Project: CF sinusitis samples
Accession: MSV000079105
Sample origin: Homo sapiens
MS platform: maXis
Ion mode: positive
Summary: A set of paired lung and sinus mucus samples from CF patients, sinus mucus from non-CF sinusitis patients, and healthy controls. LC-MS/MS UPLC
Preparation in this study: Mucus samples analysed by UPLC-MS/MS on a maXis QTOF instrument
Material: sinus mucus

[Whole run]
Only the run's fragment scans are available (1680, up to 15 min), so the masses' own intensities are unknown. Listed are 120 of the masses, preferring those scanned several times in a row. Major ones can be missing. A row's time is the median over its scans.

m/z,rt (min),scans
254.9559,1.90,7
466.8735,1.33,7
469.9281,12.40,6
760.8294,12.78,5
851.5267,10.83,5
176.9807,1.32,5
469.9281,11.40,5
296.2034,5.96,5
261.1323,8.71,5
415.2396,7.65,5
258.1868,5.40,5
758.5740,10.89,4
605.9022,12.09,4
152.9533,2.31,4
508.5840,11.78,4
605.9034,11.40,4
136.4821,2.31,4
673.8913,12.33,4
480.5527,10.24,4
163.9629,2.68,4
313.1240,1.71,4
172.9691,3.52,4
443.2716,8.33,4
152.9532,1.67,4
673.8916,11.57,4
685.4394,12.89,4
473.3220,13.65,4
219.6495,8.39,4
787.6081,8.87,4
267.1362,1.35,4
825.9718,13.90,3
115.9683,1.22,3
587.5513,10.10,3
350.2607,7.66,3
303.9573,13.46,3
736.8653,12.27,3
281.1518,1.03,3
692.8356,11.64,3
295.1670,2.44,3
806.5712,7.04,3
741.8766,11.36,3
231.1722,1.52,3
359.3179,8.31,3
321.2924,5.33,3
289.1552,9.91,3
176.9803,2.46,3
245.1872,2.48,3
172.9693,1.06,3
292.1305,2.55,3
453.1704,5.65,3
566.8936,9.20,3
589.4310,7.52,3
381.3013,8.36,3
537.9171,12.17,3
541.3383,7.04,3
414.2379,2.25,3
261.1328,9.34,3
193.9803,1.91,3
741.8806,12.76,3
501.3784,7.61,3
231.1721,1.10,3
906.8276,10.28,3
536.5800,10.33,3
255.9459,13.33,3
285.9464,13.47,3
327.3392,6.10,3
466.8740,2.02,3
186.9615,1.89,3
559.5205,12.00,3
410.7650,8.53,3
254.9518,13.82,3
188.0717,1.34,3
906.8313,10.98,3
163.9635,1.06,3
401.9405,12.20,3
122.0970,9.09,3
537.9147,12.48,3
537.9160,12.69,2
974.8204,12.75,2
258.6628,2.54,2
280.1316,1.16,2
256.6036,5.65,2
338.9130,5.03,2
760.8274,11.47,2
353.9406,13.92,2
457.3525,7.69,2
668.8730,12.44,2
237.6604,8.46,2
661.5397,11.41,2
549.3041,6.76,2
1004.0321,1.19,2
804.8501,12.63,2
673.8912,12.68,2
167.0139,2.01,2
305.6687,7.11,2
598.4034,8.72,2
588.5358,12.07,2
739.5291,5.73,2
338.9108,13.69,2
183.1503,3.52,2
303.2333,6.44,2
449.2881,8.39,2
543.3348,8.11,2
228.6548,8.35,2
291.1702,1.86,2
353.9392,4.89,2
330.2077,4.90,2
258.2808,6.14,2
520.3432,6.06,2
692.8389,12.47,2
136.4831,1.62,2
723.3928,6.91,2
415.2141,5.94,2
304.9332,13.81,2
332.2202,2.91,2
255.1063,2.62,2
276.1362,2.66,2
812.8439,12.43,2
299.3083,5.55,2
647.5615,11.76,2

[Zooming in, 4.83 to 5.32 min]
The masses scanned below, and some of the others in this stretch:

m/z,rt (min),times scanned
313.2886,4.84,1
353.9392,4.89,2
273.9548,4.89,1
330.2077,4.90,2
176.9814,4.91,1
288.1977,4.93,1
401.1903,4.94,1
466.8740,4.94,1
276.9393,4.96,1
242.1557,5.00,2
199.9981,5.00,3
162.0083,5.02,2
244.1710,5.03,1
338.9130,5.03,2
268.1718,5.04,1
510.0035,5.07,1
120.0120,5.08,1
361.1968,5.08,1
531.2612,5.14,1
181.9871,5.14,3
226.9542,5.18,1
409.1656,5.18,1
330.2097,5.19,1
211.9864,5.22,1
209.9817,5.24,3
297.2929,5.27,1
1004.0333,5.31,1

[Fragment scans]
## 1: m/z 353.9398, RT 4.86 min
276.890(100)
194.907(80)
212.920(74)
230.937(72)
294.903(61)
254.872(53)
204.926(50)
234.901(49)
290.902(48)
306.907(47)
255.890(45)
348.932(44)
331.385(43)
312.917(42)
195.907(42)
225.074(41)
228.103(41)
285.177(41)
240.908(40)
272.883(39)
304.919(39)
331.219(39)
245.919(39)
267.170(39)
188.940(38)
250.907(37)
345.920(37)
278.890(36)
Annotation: Likely inorganic or metal-containing ion.

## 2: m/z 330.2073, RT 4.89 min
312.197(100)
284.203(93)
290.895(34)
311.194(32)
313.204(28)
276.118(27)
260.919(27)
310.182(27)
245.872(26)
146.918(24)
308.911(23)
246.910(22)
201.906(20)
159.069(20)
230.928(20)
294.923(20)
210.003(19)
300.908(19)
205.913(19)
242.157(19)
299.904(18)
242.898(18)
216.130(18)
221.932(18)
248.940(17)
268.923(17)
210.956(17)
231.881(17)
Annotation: Best ion formula, uncertain: C20H28NO3+. This scan alone may not settle the call. Much of the strong signal is not assigned to this ion.

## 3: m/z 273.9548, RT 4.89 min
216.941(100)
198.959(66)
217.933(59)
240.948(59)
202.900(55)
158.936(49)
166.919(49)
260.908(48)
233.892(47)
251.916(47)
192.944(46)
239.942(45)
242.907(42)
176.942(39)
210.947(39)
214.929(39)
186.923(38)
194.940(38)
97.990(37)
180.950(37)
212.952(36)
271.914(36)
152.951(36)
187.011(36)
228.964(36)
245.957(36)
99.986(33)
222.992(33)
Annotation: Likely inorganic or metal-containing ion.

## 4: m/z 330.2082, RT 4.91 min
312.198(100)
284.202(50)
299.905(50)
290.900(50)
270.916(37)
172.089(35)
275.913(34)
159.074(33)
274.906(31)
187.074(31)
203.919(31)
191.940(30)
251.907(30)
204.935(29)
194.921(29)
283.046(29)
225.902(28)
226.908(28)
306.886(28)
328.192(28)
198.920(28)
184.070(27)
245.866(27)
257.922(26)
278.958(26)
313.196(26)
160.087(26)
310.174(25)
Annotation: Best ion formula, uncertain: C20H28NO3+. Much of the strong signal is not assigned to this ion.

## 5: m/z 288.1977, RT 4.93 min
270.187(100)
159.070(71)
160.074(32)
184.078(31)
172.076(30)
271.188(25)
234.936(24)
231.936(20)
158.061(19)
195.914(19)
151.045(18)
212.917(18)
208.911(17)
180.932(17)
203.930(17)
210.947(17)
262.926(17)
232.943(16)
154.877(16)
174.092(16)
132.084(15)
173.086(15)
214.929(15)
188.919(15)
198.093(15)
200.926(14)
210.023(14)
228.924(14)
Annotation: Composition C18H26NO2+; not identified further. Much of the strong signal is not assigned to this ion.

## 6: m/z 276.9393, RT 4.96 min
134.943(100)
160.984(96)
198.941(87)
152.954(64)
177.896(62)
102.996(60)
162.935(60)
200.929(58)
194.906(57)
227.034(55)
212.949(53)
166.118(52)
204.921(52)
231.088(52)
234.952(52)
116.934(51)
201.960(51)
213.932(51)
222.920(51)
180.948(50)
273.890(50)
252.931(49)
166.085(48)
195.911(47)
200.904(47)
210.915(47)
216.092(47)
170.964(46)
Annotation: Likely inorganic or metal-containing ion.

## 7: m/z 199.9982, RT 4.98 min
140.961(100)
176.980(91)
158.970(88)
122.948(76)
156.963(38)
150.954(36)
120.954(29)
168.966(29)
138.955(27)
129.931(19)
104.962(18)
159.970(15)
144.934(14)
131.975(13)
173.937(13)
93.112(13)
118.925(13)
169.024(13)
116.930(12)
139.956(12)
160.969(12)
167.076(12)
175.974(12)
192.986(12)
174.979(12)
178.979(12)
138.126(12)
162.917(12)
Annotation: Likely inorganic or metal-containing ion.

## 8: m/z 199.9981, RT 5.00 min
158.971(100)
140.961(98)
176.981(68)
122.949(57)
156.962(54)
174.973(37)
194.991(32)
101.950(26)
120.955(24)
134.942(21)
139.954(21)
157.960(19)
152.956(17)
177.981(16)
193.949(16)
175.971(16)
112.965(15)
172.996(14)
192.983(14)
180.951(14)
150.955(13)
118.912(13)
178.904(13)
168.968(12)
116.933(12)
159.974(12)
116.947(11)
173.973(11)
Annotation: Likely inorganic or metal-containing ion.

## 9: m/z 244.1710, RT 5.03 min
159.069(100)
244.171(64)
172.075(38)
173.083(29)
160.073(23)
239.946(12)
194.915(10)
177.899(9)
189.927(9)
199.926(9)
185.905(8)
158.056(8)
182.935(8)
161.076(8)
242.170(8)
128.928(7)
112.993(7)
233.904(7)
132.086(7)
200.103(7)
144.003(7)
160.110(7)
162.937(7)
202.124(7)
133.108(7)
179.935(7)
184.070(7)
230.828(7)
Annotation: Composition C16H22NO+; not identified further. Likely class: Quinolines and derivatives.
Fragment ions:
- 159.069: C10H9NO+•
- 173.083: C11H11NO+•
- 202.124: C13H16NO+ (loss of C3H6)
- 244.171: precursor
Possible structures for C16H21NO [M+H]+ (probability):
- HHQ, CCCCCCCc1cc(=O)c2ccccc2[nH]1 0.09
- 2-(5-methylhexyl)-1H-quinolin-4-one, CC(C)CCCCc1cc(=O)c2ccccc2[nH]1 0.05
- not listed 0.86

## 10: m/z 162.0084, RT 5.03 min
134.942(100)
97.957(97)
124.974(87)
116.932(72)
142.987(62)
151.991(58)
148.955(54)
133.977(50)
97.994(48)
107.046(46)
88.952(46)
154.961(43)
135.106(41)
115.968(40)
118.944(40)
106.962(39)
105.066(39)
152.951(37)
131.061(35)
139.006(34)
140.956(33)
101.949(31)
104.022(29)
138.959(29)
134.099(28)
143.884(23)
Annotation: Likely inorganic or metal-containing ion.

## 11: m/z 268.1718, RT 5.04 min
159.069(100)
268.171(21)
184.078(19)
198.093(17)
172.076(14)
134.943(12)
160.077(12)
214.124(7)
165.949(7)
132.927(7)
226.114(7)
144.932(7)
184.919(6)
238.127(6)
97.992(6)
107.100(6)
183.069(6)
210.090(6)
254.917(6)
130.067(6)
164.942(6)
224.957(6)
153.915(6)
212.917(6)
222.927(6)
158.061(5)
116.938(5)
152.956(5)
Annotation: Likely formula C18H21NO ([M+H]+, ion C18H22NO+).
Fragment ions:
- 158.061: C10H8NO+
- 159.069: C10H9NO+•
- 160.077: C10H10NO+
- 172.076: C11H10NO+ (loss of C7H12)
- 184.078: C12H10NO+ (loss of C6H12)
- 198.093: C13H12NO+ (loss of C5H10)
- 214.124: C14H16NO+ (loss of C4H6)
- 268.171: precursor

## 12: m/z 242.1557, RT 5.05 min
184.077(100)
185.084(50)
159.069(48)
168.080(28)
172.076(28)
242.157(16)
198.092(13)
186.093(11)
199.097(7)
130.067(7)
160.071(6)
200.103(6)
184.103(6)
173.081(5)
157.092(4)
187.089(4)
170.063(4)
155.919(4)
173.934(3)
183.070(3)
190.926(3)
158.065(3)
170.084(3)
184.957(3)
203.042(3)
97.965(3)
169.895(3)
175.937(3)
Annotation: Neutral losses: C4H8 to 186.093. Ranked ion formulas (unconfirmed): C16H20NO+ 0.93. Top candidate: [M+H]+ of C16H19NO. Assuming C16H20NO+: assigned product ions: 198.092 C13H12NO+, 186.093 C12H12NO+, 184.077 C12H10NO+, 172.076 C11H10NO+. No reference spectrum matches.

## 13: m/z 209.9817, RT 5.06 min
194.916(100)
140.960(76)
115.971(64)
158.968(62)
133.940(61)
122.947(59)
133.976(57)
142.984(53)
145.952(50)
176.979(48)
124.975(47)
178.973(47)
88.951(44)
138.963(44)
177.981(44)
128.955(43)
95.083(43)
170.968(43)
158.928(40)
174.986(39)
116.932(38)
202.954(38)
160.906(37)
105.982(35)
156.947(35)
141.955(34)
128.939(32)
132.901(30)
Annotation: Likely inorganic or metal-containing ion.

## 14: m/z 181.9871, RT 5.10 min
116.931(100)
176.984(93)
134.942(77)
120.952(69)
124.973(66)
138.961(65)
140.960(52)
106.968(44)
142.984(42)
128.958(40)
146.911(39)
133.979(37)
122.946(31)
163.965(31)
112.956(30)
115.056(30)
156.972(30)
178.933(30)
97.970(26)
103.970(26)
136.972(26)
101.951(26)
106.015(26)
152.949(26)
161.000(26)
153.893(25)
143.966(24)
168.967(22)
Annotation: Likely inorganic or metal-containing ion.

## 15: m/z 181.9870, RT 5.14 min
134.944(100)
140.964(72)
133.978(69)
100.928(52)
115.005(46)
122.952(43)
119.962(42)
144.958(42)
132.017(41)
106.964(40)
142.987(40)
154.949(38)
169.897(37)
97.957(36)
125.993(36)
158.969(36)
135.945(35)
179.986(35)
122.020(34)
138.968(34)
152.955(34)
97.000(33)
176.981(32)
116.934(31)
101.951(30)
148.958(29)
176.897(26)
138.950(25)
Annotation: Likely inorganic or metal-containing ion.

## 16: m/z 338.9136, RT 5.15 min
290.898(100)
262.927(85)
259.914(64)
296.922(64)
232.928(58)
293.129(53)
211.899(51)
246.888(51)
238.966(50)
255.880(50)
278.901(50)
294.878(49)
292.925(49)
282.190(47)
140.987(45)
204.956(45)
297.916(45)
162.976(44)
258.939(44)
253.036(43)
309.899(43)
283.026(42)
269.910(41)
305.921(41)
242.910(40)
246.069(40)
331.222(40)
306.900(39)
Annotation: Likely inorganic or metal-containing ion.

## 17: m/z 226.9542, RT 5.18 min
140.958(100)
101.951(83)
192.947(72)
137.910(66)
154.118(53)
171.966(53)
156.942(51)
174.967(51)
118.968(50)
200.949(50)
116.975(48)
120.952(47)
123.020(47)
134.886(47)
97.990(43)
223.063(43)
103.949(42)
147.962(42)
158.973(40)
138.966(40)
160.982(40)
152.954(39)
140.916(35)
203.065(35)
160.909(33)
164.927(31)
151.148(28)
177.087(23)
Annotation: Likely salt cluster ion.

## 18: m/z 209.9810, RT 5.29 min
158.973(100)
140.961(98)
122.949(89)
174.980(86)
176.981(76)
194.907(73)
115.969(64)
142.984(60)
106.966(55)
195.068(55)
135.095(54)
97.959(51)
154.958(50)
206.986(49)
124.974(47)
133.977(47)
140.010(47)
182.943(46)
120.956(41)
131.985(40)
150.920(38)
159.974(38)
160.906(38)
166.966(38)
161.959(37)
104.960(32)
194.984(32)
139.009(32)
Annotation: Likely inorganic or metal-containing ion.

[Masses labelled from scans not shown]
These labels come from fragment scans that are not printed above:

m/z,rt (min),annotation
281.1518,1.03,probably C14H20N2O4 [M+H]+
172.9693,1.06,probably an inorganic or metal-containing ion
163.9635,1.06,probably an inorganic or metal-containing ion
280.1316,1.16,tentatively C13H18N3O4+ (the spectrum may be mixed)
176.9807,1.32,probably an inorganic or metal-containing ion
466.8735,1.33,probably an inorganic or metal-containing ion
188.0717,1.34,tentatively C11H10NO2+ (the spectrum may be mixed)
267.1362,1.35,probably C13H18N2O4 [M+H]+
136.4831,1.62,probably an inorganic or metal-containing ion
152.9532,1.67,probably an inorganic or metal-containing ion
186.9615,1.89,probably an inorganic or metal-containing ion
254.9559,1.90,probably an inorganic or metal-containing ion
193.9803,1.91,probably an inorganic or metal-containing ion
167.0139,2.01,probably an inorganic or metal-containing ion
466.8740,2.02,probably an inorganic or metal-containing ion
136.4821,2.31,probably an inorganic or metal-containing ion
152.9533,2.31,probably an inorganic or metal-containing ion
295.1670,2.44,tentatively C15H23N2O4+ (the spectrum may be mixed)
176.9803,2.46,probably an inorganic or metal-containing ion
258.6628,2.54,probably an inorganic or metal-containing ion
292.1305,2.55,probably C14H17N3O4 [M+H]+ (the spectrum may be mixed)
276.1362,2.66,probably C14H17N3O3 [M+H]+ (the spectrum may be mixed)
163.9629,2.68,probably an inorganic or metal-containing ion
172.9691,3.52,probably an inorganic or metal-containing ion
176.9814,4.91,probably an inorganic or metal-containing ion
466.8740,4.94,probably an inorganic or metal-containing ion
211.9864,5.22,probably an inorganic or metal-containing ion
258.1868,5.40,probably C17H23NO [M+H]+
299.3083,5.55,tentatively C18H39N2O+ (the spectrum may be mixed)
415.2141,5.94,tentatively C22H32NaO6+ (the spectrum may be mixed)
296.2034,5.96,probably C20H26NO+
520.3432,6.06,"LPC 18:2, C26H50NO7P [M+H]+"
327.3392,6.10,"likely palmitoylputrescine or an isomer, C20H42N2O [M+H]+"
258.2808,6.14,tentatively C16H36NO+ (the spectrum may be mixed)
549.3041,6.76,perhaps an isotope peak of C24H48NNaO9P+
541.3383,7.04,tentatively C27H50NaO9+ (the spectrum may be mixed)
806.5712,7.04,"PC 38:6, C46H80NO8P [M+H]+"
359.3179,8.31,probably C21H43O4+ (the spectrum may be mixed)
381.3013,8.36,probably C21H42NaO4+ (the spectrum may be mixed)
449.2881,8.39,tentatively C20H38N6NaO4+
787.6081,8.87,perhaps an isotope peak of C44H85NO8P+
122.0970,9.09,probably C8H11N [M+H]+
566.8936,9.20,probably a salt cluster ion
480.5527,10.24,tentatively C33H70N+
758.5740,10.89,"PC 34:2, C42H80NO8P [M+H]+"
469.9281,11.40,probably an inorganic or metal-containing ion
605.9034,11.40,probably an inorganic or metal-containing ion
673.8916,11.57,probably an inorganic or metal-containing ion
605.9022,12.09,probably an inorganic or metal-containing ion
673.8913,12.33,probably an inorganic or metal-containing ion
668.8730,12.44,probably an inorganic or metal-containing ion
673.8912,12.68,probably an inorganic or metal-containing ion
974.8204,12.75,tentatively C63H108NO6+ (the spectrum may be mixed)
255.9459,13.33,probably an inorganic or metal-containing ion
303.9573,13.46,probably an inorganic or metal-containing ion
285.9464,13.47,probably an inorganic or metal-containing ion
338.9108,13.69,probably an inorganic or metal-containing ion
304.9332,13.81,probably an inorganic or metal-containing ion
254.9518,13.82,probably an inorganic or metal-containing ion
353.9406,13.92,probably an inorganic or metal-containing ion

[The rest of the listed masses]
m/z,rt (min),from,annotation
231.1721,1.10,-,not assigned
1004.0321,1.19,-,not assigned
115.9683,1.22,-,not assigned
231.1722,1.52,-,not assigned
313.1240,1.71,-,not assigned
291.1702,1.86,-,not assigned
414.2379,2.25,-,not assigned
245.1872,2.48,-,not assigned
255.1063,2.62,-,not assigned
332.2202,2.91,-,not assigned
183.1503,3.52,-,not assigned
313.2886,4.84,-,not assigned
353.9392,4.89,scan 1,probably an inorganic or metal-containing ion
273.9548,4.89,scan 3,probably an inorganic or metal-containing ion
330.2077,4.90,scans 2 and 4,tentatively C20H28NO3+ (the spectrum may be mixed)
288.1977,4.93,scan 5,probably C18H26NO2+ (the spectrum may be mixed)
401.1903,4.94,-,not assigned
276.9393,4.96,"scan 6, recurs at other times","probably an inorganic or metal-containing ion (perhaps background, or a peak's tail)"
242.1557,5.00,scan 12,not assigned
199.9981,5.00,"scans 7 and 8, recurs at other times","probably an inorganic or metal-containing ion (perhaps background, or a peak's tail)"
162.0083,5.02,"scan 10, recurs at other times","probably an inorganic or metal-containing ion (perhaps background, or a peak's tail)"
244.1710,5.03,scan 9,C16H22NO+
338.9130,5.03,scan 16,probably an inorganic or metal-containing ion
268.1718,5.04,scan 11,probably C18H21NO [M+H]+
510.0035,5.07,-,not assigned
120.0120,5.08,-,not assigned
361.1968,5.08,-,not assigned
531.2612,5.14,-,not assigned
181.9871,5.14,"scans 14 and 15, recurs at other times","probably an inorganic or metal-containing ion (perhaps background, or a peak's tail)"
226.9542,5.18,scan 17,probably a salt cluster ion
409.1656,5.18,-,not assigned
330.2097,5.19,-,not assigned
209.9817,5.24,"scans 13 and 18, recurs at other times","probably an inorganic or metal-containing ion (perhaps background, or a peak's tail)"
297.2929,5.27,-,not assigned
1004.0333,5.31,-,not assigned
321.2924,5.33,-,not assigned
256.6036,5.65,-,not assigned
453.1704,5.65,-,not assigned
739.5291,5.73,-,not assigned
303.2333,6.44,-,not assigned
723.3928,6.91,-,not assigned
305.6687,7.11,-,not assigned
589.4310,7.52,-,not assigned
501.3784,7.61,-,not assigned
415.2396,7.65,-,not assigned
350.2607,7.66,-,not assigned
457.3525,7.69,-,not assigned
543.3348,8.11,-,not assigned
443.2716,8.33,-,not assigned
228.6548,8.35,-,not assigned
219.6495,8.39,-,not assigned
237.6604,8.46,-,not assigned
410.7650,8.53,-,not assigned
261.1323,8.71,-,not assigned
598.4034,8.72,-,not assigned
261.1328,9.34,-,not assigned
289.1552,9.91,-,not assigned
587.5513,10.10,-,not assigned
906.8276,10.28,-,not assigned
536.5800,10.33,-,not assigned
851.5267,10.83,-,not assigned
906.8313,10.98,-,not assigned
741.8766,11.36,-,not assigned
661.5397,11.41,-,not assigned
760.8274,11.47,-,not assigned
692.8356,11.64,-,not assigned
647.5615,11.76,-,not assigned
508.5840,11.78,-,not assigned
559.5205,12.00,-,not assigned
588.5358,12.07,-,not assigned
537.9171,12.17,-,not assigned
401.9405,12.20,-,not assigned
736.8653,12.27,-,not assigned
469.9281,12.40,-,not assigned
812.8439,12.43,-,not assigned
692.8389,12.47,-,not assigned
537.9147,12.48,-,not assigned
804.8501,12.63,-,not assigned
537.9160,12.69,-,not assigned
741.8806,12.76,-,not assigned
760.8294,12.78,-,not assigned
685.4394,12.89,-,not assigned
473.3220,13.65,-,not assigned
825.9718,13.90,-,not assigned